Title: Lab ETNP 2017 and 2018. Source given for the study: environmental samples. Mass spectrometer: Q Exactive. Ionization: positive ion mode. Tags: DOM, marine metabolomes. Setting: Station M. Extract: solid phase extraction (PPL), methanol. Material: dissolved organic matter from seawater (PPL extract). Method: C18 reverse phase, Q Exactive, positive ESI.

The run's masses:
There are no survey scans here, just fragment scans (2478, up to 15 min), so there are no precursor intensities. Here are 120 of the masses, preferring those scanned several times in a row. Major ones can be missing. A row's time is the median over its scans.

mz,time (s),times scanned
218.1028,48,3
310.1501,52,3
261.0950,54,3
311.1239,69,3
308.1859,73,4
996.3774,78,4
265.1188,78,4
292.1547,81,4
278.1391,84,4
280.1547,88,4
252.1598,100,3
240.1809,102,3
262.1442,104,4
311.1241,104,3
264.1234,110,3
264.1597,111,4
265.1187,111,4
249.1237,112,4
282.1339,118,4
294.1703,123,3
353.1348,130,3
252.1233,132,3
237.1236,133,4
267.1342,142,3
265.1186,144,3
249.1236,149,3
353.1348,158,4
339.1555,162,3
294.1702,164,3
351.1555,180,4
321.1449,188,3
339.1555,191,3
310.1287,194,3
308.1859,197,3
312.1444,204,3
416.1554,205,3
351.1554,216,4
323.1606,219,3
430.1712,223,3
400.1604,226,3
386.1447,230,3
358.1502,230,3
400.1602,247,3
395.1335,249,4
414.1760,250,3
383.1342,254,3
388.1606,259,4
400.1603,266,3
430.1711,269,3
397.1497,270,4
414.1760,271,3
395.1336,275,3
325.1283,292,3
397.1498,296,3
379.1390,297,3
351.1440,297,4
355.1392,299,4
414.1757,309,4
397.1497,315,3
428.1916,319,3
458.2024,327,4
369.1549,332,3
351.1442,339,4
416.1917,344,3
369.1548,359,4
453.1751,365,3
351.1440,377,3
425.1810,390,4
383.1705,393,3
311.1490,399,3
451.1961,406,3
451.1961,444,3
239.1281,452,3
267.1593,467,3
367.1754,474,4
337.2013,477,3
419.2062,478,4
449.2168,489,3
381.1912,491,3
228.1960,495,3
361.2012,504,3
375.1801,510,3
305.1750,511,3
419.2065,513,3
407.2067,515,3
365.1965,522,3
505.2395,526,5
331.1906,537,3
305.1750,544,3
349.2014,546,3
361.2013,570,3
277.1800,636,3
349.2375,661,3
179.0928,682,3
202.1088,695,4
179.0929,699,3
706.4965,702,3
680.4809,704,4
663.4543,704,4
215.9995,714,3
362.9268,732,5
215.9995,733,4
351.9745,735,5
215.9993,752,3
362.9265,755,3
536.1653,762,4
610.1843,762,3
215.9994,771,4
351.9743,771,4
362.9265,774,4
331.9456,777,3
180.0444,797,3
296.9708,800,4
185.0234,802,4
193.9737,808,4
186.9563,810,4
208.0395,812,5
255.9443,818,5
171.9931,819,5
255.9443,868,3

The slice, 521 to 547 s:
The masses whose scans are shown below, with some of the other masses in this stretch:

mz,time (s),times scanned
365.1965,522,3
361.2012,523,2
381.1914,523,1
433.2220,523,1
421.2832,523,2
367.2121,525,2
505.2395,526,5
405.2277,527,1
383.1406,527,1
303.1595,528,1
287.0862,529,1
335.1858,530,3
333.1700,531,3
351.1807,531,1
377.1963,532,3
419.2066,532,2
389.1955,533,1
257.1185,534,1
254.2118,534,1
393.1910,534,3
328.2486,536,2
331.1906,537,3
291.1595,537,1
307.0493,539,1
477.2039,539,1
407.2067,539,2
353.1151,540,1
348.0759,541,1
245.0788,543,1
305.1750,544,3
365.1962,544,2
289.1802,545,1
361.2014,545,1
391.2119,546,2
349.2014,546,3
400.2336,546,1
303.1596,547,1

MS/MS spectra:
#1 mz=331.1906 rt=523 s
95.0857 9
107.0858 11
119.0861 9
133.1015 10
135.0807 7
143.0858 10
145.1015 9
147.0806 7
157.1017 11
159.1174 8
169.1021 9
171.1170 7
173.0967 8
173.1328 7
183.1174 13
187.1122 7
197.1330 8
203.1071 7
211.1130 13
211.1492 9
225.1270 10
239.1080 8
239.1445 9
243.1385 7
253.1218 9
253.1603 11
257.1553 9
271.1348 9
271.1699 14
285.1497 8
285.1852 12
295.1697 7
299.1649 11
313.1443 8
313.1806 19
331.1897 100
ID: The ion is C20H27O4+.
Annotated peaks: 331.1897 C20H27O4+ precursor | 313.1806 C20H25O3+ (H2O lost) | 299.1649 C19H23O3+ (CH4O lost) | 295.1697 C20H23O2+ (2 H2O lost) | 285.1852 C19H25O2+ (CH2O2 lost) | 285.1497 C18H21O3+ (C2H6O lost) | 271.1699 C18H23O2+ (C2H4O2 lost) | 253.1218 C17H17O2+ | 243.1385 C16H19O2+ (C4H8O2 lost) | 225.1270 C16H17O+ | 211.1492 C16H19+ | 203.1071 C13H15O2+ | 197.1330 C15H17+ | 187.1122 C13H15O+ | 183.1174 C14H15+ | 173.1328 C13H17+ | 173.0967 C12H13O+ | 171.1170 C13H15+ | 169.1021 C13H13+ | 159.1174 C12H15+ | 157.1017 C12H13+ | 147.0806 C10H11O+ | 143.0858 C11H11+ | 135.0807 C9H11O+ | 133.1015 C10H13+ | 119.0861 C9H11+ | 107.0858 C8H11+ | 95.0857 C7H11+

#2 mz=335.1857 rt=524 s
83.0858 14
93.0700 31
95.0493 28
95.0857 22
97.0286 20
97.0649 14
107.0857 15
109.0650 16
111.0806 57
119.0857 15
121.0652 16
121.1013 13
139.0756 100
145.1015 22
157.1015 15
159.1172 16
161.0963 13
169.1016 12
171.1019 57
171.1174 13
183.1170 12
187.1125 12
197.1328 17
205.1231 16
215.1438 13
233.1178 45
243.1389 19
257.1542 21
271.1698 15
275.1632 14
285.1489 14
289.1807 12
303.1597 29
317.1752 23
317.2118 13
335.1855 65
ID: The ion is C19H27O5+.
Annotated peaks: 335.1855 C19H27O5+ precursor | 317.1752 C19H25O4+ (H2O lost) | 303.1597 C18H23O4+ (CH4O lost) | 289.1807 C18H25O3+ (CH2O2 lost) | 285.1489 C18H21O3+ | 271.1698 C18H23O2+ (CH2O2 + H2O lost) | 257.1542 C17H21O2+ (C2H6O3 lost) | 243.1389 C16H19O2+ (C3H8O3 lost) | 233.1178 C14H17O3+ | 215.1438 C15H19O+ | 205.1231 C13H17O2+ | 197.1328 C15H17+ | 187.1125 C13H15O+ | 183.1170 C14H15+ | 171.1174 C13H15+ | 171.1019 C9H15O3+ | 169.1016 C13H13+ | 161.0963 C11H13O+ | 159.1172 C12H15+ | 157.1015 C12H13+ | 139.0756 C8H11O2+ | 121.1013 C9H13+ | 121.0652 C8H9O+ | 119.0857 C9H11+ | 111.0806 C7H11O+ | 109.0650 C7H9O+ | 107.0857 C8H11+ | 97.0649 C6H9O+ | 97.0286 C5H5O2+ | 95.0857 C7H11+ | 95.0493 C6H7O+ | 93.0700 C7H9+ | 83.0858 C6H11+

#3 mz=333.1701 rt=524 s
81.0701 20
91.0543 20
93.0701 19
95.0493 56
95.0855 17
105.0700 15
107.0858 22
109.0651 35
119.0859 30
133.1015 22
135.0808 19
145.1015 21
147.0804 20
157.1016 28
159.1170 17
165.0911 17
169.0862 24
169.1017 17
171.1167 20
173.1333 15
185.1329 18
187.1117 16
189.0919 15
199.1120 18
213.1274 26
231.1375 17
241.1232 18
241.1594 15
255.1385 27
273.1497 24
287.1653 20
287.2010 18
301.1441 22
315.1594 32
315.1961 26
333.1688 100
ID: The ion is C19H25O5+.
Annotated peaks: 333.1688 C19H25O5+ precursor | 315.1594 C19H23O4+ (H2O lost) | 301.1441 C18H21O4+ (CH4O lost) | 287.1653 C18H23O3+ (CH2O2 lost) | 273.1497 C17H21O3+ (C2H4O2 lost) | 255.1385 C17H19O2+ (C2H6O3 lost) | 241.1594 C17H21O+ (C2H4O4 lost) | 241.1232 C16H17O2+ (C3H8O3 lost) | 231.1375 C15H19O2+ | 213.1274 C15H17O+ | 199.1120 C14H15O+ | 189.0919 C12H13O2+ | 187.1117 C13H15O+ | 185.1329 C14H17+ | 173.1333 C13H17+ | 171.1167 C13H15+ | 169.1017 C13H13+ | 169.0862 C9H13O3+ | 165.0911 C10H13O2+ | 159.1170 C12H15+ | 157.1016 C12H13+ | 147.0804 C10H11O+ | 135.0808 C9H11O+ | 133.1015 C10H13+ | 119.0859 C9H11+ | 109.0651 C7H9O+ | 107.0858 C8H11+ | 105.0700 C8H9+ | 95.0855 C7H11+ | 95.0493 C6H7O+ | 93.0701 C7H9+ | 91.0543 C7H7+ | 81.0701 C6H9+

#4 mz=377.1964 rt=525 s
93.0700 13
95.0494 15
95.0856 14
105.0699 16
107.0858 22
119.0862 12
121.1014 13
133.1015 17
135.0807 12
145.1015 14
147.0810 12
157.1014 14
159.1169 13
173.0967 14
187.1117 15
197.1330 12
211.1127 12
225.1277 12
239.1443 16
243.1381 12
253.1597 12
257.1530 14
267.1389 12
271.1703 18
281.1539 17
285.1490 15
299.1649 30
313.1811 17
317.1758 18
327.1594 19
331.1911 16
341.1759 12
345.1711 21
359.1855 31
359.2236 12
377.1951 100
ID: The ion is C21H29O6+.
Annotated peaks: 377.1951 C21H29O6+ precursor | 359.1855 C21H27O5+ (H2O lost) | 345.1711 C20H25O5+ (CH4O lost) | 341.1759 C21H25O4+ (2 H2O lost) | 331.1911 C20H27O4+ (CH2O2 lost) | 327.1594 C20H23O4+ | 317.1758 C19H25O4+ (C2H4O2 lost) | 313.1811 C20H25O3+ (CH2O2 + H2O lost) | 299.1649 C19H23O3+ (C2H6O3 lost) | 285.1490 C18H21O3+ (C3H8O3 lost) | 281.1539 C19H21O2+ | 271.1703 C18H23O2+ | 267.1389 C18H19O2+ | 257.1530 C17H21O2+ | 253.1597 C18H21O+ | 243.1381 C16H19O2+ | 225.1277 C16H17O+ | 211.1127 C15H15O+ | 197.1330 C15H17+ | 187.1117 C13H15O+ | 173.0967 C12H13O+ | 159.1169 C12H15+ | 157.1014 C12H13+ | 147.0810 C10H11O+ | 135.0807 C9H11O+ | 133.1015 C10H13+ | 121.1014 C9H13+ | 119.0862 C9H11+ | 107.0858 C8H11+ | 105.0699 C8H9+ | 95.0856 C7H11+ | 95.0494 C6H7O+ | 93.0700 C7H9+
Possible structures for C21H28O6 [M+H]+ (probability): picrasin B, COC1=C(C)C2CC(=O)OC3CC4C(C)CC(O)C(=O)C4(C)C(C1=O)C32C, p=11% | COC1=CC(C)C2CC3OC(=O)CC4C(C)C(=O)C(O)C(C2(C)C1=O)C34C, p=5% | something else, p=84%

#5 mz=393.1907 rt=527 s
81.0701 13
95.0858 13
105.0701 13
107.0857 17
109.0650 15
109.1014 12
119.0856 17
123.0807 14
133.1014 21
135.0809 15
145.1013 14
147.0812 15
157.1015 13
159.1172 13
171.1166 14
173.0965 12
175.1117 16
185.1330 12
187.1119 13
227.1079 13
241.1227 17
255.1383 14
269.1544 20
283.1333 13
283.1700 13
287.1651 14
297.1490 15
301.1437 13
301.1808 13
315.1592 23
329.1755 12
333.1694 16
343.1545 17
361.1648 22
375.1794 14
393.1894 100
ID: The ion is C21H29O7+.
Annotated peaks: 393.1894 C21H29O7+ precursor | 375.1794 C21H27O6+ (H2O lost) | 361.1648 C20H25O6+ (CH4O lost) | 343.1545 C20H23O5+ | 333.1694 C19H25O5+ (C2H4O2 lost) | 329.1755 C20H25O4+ (CH2O2 + H2O lost) | 315.1592 C19H23O4+ (C2H6O3 lost) | 301.1808 C19H25O3+ (C2H4O4 lost) | 301.1437 C18H21O4+ (C3H8O3 lost) | 297.1490 C19H21O3+ | 287.1651 C18H23O3+ | 283.1700 C19H23O2+ | 283.1333 C18H19O3+ | 269.1544 C18H21O2+ | 255.1383 C17H19O2+ | 241.1227 C16H17O2+ | 227.1079 C15H15O2+ | 187.1119 C13H15O+ | 185.1330 C14H17+ | 175.1117 C12H15O+ | 173.0965 C12H13O+ | 171.1166 C13H15+ | 159.1172 C12H15+ | 157.1015 C12H13+ | 147.0812 C10H11O+ | 135.0809 C9H11O+ | 133.1014 C10H13+ | 123.0807 C8H11O+ | 119.0856 C9H11+ | 109.1014 C8H13+ | 109.0650 C7H9O+ | 107.0857 C8H11+ | 105.0701 C8H9+ | 95.0858 C7H11+ | 81.0701 C6H9+

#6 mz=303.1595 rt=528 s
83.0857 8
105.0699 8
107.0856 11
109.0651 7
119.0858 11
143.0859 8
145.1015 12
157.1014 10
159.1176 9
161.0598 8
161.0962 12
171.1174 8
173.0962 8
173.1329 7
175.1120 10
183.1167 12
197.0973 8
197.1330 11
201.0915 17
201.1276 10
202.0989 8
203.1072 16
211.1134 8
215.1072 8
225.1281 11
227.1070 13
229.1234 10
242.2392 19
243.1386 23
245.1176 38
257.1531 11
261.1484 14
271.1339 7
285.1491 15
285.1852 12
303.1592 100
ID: The ion is C18H23O4+.
Annotated peaks: 303.1592 C18H23O4+ precursor | 285.1491 C18H21O3+ (H2O lost) | 271.1339 C17H19O3+ (CH4O lost) | 261.1484 C16H21O3+ (C2H2O lost) | 257.1531 C17H21O2+ (CH2O2 lost) | 245.1176 C15H17O3+ (C3H6O lost) | 243.1386 C16H19O2+ (C2H4O2 lost) | 229.1234 C15H17O2+ (C3H6O2 lost) | 227.1070 C15H15O2+ (C3H8O2 lost) | 225.1281 C16H17O+ (C2H6O3 lost) | 215.1072 C14H15O2+ (C4H8O2 lost) | 203.1072 C13H15O2+ | 202.0989 C13H14O2+• | 201.1276 C14H17O+ | 201.0915 C13H13O2+ | 197.1330 C15H17+ | 197.0973 C14H13O+ | 183.1167 C14H15+ | 175.1120 C12H15O+ | 173.1329 C13H17+ | 173.0962 C12H13O+ | 171.1174 C13H15+ | 161.0962 C11H13O+ | 161.0598 C10H9O2+ | 159.1176 C12H15+ | 157.1014 C12H13+ | 143.0859 C11H11+ | 119.0858 C9H11+ | 109.0651 C7H9O+ | 107.0856 C8H11+ | 105.0699 C8H9+ | 83.0857 C6H11+

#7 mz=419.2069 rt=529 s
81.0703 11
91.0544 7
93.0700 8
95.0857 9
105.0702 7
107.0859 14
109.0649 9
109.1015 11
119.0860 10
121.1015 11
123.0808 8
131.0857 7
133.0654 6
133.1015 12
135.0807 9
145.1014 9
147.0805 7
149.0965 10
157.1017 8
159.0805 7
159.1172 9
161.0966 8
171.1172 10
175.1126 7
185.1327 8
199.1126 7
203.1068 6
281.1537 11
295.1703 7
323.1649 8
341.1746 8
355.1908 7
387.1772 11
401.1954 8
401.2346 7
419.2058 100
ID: The ion is C23H31O7+.
Annotated peaks: 419.2058 C23H31O7+ precursor | 401.1954 C23H29O6+ (H2O lost) | 355.1908 C22H27O4+ (CH2O2 + H2O lost) | 341.1746 C21H25O4+ (C2H6O3 lost) | 323.1649 C21H23O3+ | 295.1703 C20H23O2+ | 281.1537 C19H21O2+ | 203.1068 C13H15O2+ | 199.1126 C14H15O+ | 185.1327 C14H17+ | 175.1126 C12H15O+ | 171.1172 C13H15+ | 161.0966 C11H13O+ | 159.1172 C12H15+ | 159.0805 C11H11O+ | 157.1017 C12H13+ | 149.0965 C10H13O+ | 147.0805 C10H11O+ | 135.0807 C9H11O+ | 133.1015 C10H13+ | 133.0654 C9H9O+ | 131.0857 C10H11+ | 123.0808 C8H11O+ | 121.1015 C9H13+ | 119.0860 C9H11+ | 109.1015 C8H13+ | 109.0649 C7H9O+ | 107.0859 C8H11+ | 105.0702 C8H9+ | 95.0857 C7H11+ | 93.0700 C7H9+ | 91.0544 C7H7+ | 81.0703 C6H9+

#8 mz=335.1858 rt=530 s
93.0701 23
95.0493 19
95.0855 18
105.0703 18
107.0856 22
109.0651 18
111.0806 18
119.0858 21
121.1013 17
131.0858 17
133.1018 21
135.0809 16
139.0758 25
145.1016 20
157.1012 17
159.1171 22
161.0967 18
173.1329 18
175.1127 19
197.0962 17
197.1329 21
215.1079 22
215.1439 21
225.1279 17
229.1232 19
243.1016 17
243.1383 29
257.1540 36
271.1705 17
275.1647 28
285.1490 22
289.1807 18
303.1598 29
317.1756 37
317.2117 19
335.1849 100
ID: The ion is C19H27O5+.
Annotated peaks: 335.1849 C19H27O5+ precursor | 317.1756 C19H25O4+ (H2O lost) | 303.1598 C18H23O4+ (CH4O lost) | 289.1807 C18H25O3+ (CH2O2 lost) | 285.1490 C18H21O3+ | 275.1647 C17H23O3+ (C2H4O2 lost) | 271.1705 C18H23O2+ (CH2O2 + H2O lost) | 257.1540 C17H21O2+ (C2H6O3 lost) | 243.1383 C16H19O2+ (C3H8O3 lost) | 229.1232 C15H17O2+ | 225.1279 C16H17O+ | 215.1439 C15H19O+ | 215.1079 C14H15O2+ | 197.1329 C15H17+ | 175.1127 C12H15O+ | 173.1329 C13H17+ | 161.0967 C11H13O+ | 159.1171 C12H15+ | 157.1012 C12H13+ | 139.0758 C8H11O2+ | 135.0809 C9H11O+ | 133.1018 C10H13+ | 131.0858 C10H11+ | 121.1013 C9H13+ | 119.0858 C9H11+ | 111.0806 C7H11O+ | 109.0651 C7H9O+ | 107.0856 C8H11+ | 105.0703 C8H9+ | 95.0855 C7H11+ | 95.0493 C6H7O+ | 93.0701 C7H9+

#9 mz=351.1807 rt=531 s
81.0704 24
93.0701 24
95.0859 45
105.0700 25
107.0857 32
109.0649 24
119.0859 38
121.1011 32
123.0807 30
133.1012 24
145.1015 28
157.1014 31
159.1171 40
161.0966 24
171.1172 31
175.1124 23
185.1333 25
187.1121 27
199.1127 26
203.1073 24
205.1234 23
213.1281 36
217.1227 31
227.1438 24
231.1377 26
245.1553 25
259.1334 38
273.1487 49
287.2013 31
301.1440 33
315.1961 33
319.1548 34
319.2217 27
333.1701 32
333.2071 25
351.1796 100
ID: The ion is C19H27O6+.
Annotated peaks: 351.1796 C19H27O6+ precursor | 333.1701 C19H25O5+ (H2O lost) | 319.1548 C18H23O5+ (CH4O lost) | 301.1440 C18H21O4+ | 273.1487 C17H21O3+ (C2H6O3 lost) | 259.1334 C16H19O3+ (C3H8O3 lost) | 231.1377 C15H19O2+ | 227.1438 C16H19O+ | 217.1227 C14H17O2+ | 213.1281 C15H17O+ | 205.1234 C13H17O2+ | 203.1073 C13H15O2+ | 199.1127 C14H15O+ | 187.1121 C13H15O+ | 185.1333 C14H17+ | 175.1124 C12H15O+ | 171.1172 C13H15+ | 161.0966 C11H13O+ | 159.1171 C12H15+ | 157.1014 C12H13+ | 133.1012 C10H13+ | 123.0807 C8H11O+ | 121.1011 C9H13+ | 119.0859 C9H11+ | 109.0649 C7H9O+ | 107.0857 C8H11+ | 105.0700 C8H9+ | 95.0859 C7H11+ | 93.0701 C7H9+ | 81.0704 C6H9+

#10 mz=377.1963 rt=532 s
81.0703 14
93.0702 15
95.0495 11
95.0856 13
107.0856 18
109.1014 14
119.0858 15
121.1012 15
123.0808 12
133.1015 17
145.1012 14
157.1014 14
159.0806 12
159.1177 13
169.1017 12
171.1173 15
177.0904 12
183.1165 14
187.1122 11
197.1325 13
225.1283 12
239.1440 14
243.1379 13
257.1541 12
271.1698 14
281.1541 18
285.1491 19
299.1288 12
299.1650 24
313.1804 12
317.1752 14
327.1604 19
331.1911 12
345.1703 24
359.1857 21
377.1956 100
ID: The ion is C21H29O6+. Class: Prenol lipids.
Annotated peaks: 377.1956 C21H29O6+ precursor | 359.1857 C21H27O5+ (H2O lost) | 345.1703 C20H25O5+ (CH4O lost) | 331.1911 C20H27O4+ (CH2O2 lost) | 327.1604 C20H23O4+ | 317.1752 C19H25O4+ (C2H4O2 lost) | 313.1804 C20H25O3+ (CH2O2 + H2O lost) | 299.1650 C19H23O3+ (C2H6O3 lost) | 299.1288 C18H19O4+ | 285.1491 C18H21O3+ (C3H8O3 lost) | 281.1541 C19H21O2+ | 271.1698 C18H23O2+ | 257.1541 C17H21O2+ | 243.1379 C16H19O2+ | 239.1440 C17H19O+ | 225.1283 C16H17O+ | 197.1325 C15H17+ | 187.1122 C13H15O+ | 183.1165 C14H15+ | 177.0904 C11H13O2+ | 171.1173 C13H15+ | 169.1017 C13H13+ | 159.1177 C12H15+ | 159.0806 C11H11O+ | 157.1014 C12H13+ | 133.1015 C10H13+ | 123.0808 C8H11O+ | 121.1012 C9H13+ | 119.0858 C9H11+ | 109.1014 C8H13+ | 107.0856 C8H11+ | 95.0856 C7H11+ | 95.0495 C6H7O+ | 93.0702 C7H9+ | 81.0703 C6H9+

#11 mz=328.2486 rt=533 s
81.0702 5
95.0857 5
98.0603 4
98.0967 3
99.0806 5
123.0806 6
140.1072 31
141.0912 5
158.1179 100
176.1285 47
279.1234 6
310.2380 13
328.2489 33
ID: Level 3: C18H33NO4 | [M+H]+ | CC(C)CC1NC(=O)CCCCCCCC(C)OC(=O)CC1O or isomer.
Annotated peaks: 328.2489 C18H34NO4+ precursor | 310.2380 C18H32NO3+ (H2O lost) | 176.1285 C8H18NO3+ | 158.1179 C8H16NO2+ | 140.1072 C8H14NO+ | 123.0806 C8H11O+

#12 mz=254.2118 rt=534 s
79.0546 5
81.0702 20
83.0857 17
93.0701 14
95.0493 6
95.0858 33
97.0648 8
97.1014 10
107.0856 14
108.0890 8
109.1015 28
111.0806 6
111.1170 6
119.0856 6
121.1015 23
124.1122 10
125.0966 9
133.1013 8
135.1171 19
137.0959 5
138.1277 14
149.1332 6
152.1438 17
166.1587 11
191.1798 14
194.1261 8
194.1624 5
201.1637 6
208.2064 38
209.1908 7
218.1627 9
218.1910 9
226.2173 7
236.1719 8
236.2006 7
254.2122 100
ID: The ion is C15H28NO2+.
Annotated peaks: 254.2122 C15H28NO2+ precursor | 236.2006 C15H26NO+ (H2O lost) | 226.2173 C14H28NO+ (CO lost) | 218.1910 C15H24N+ (2 H2O lost) | 209.1908 C14H25O+ (CH3NO lost) | 208.2064 C14H26N+ (CH2O2 lost) | 201.1637 C15H21+ (2 H2O + NH3 lost) | 191.1798 C14H23+ (CH5NO2 lost) | 166.1587 C11H20N+ (C4H8O2 lost) | 152.1438 C10H18N+ | 149.1332 C11H17+ | 138.1277 C9H16N+ | 137.0959 C9H13O+ | 135.1171 C10H15+ | 133.1013 C10H13+ | 125.0966 C8H13O+ | 124.1122 C8H14N+ | 121.1015 C9H13+ | 119.0856 C9H11+ | 111.1170 C8H15+ | 111.0806 C7H11O+ | 109.1015 C8H13+ | 107.0856 C8H11+ | 97.1014 C7H13+ | 97.0648 C6H9O+ | 95.0858 C7H11+ | 95.0493 C6H7O+ | 93.0701 C7H9+ | 83.0857 C6H11+ | 81.0702 C6H9+ | 79.0546 C6H7+

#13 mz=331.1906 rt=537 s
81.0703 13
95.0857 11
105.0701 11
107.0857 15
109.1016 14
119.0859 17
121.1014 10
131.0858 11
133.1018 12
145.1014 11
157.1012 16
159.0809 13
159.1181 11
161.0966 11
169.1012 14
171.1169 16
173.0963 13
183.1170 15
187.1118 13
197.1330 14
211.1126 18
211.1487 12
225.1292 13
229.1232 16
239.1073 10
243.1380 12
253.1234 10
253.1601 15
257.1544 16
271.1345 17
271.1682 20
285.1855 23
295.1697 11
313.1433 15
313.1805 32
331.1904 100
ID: The ion is C20H27O4+.
Annotated peaks: 331.1904 C20H27O4+ precursor | 313.1805 C20H25O3+ (H2O lost) | 295.1697 C20H23O2+ (2 H2O lost) | 285.1855 C19H25O2+ (CH2O2 lost) | 257.1544 C17H21O2+ (C3H6O2 lost) | 253.1234 C17H17O2+ | 243.1380 C16H19O2+ (C4H8O2 lost) | 229.1232 C15H17O2+ | 211.1487 C16H19+ | 211.1126 C15H15O+ | 197.1330 C15H17+ | 187.1118 C13H15O+ | 183.1170 C14H15+ | 173.0963 C12H13O+ | 171.1169 C13H15+ | 169.1012 C13H13+ | 161.0966 C11H13O+ | 159.0809 C11H11O+ | 157.1012 C12H13+ | 133.1018 C10H13+ | 131.0858 C10H11+ | 121.1014 C9H13+ | 119.0859 C9H11+ | 109.1016 C8H13+ | 107.0857 C8H11+ | 105.0701 C8H9+ | 95.0857 C7H11+ | 81.0703 C6H9+

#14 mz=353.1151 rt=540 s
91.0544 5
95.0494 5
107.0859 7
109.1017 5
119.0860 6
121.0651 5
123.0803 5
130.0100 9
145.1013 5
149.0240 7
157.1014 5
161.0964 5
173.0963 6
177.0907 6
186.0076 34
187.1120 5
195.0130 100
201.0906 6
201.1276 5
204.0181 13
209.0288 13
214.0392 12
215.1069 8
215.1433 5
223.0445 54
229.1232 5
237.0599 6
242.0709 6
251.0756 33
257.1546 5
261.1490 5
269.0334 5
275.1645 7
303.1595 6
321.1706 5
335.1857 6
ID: Fragments with one fitting formula: 157.1014 C12H13+, 123.0803 C8H11O+, 119.0860 C9H11+, 109.1017 C8H13+, 107.0859 C8H11+, 95.0494 C6H7O+.

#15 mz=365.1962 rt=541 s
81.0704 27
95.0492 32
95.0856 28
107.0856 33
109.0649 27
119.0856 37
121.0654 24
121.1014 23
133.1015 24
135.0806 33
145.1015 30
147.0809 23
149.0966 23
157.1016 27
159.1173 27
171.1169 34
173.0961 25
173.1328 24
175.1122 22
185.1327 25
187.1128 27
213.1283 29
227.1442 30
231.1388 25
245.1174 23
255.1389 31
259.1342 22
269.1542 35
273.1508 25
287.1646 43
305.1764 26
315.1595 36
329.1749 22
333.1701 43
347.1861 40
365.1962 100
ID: Ion C20H29O6+, likely [M+H]+ of C20H28O6; structure open.
Annotated peaks: 365.1962 C20H29O6+ precursor | 347.1861 C20H27O5+ (H2O lost) | 333.1701 C19H25O5+ (CH4O lost) | 329.1749 C20H25O4+ (2 H2O lost) | 315.1595 C19H23O4+ | 287.1646 C18H23O3+ (C2H6O3 lost) | 269.1542 C18H21O2+ | 255.1389 C17H19O2+ | 245.1174 C15H17O3+ | 231.1388 C15H19O2+ | 227.1442 C16H19O+ | 213.1283 C15H17O+ | 187.1128 C13H15O+ | 185.1327 C14H17+ | 175.1122 C12H15O+ | 173.1328 C13H17+ | 173.0961 C12H13O+ | 171.1169 C13H15+ | 159.1173 C12H15+ | 157.1016 C12H13+ | 149.0966 C10H13O+ | 147.0809 C10H11O+ | 135.0806 C9H11O+ | 133.1015 C10H13+ | 121.1014 C9H13+ | 121.0654 C8H9O+ | 119.0856 C9H11+ | 109.0649 C7H9O+ | 107.0856 C8H11+ | 95.0856 C7H11+ | 95.0492 C6H7O+ | 81.0704 C6H9+

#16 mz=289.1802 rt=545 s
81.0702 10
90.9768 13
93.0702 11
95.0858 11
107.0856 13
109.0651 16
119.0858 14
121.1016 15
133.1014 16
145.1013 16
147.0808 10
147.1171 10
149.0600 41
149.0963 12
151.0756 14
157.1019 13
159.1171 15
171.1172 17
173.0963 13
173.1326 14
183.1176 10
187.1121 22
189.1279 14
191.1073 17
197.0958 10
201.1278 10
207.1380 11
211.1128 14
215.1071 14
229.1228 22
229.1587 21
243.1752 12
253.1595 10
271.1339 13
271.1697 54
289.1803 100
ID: The ion is C18H25O3+.
Annotated peaks: 289.1803 C18H25O3+ precursor | 271.1697 C18H23O2+ (H2O lost) | 253.1595 C18H21O+ (2 H2O lost) | 243.1752 C17H23O+ (CH2O2 lost) | 229.1587 C16H21O+ (C2H4O2 lost) | 229.1228 C15H17O2+ (C3H8O lost) | 215.1071 C14H15O2+ (C4H10O lost) | 211.1128 C15H15O+ | 207.1380 C13H19O2+ (C5H6O lost) | 201.1278 C14H17O+ (C4H8O2 lost) | 191.1073 C12H15O2+ (C6H10O lost) | 189.1279 C13H17O+ | 187.1121 C13H15O+ | 183.1176 C14H15+ | 173.1326 C13H17+ | 173.0963 C12H13O+ | 171.1172 C13H15+ | 159.1171 C12H15+ | 157.1019 C12H13+ | 151.0756 C9H11O2+ | 149.0963 C10H13O+ | 149.0600 C9H9O2+ | 147.1171 C11H15+ | 147.0808 C10H11O+ | 133.1014 C10H13+ | 121.1016 C9H13+ | 119.0858 C9H11+ | 109.0651 C7H9O+ | 107.0856 C8H11+ | 95.0858 C7H11+ | 93.0702 C7H9+ | 81.0702 C6H9+

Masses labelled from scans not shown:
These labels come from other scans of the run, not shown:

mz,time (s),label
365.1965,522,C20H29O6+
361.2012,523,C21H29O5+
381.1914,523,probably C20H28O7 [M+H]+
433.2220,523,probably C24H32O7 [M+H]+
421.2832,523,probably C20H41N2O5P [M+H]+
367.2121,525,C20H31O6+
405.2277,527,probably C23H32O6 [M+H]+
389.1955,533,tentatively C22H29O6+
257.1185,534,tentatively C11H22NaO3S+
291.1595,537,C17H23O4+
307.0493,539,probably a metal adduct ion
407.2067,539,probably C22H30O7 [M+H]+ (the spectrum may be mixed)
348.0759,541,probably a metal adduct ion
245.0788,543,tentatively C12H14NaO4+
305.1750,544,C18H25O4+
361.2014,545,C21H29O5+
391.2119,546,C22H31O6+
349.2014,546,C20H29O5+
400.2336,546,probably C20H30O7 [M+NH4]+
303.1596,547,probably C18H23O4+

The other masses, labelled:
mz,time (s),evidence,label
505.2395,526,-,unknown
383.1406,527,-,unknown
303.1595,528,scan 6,C18H23O4+
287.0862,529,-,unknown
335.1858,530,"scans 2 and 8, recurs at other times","C19H27O5+ (perhaps background, or a peak's tail)"
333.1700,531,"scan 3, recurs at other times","C19H25O5+ (perhaps background, or a peak's tail)"
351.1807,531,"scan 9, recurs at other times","C19H27O6+ (perhaps background, or a peak's tail)"
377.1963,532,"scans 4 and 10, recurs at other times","C21H29O6+ (perhaps background, or a peak's tail)"
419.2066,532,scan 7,C23H31O7+
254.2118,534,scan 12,C15H28NO2+
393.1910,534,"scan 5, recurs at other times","C21H29O7+ (perhaps background, or a peak's tail)"
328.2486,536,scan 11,"tentatively CC(C)CC1NC(=O)CCCCCCCC(C)OC(=O)CC1O or an isomer, C18H33NO4 [M+H]+"
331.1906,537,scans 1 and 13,C20H27O4+
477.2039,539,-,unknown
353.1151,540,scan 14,unknown
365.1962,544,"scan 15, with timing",probably [M+H-H2O]+ of the molecule that gives 400.2336 (C20H30O7)
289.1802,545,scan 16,C18H25O3+

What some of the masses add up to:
- At 546 s, 2 masses probably come from one molecule, C20H30O7: 400.2336 [M+NH4]+ and 365.1962 [M+H-H2O]+.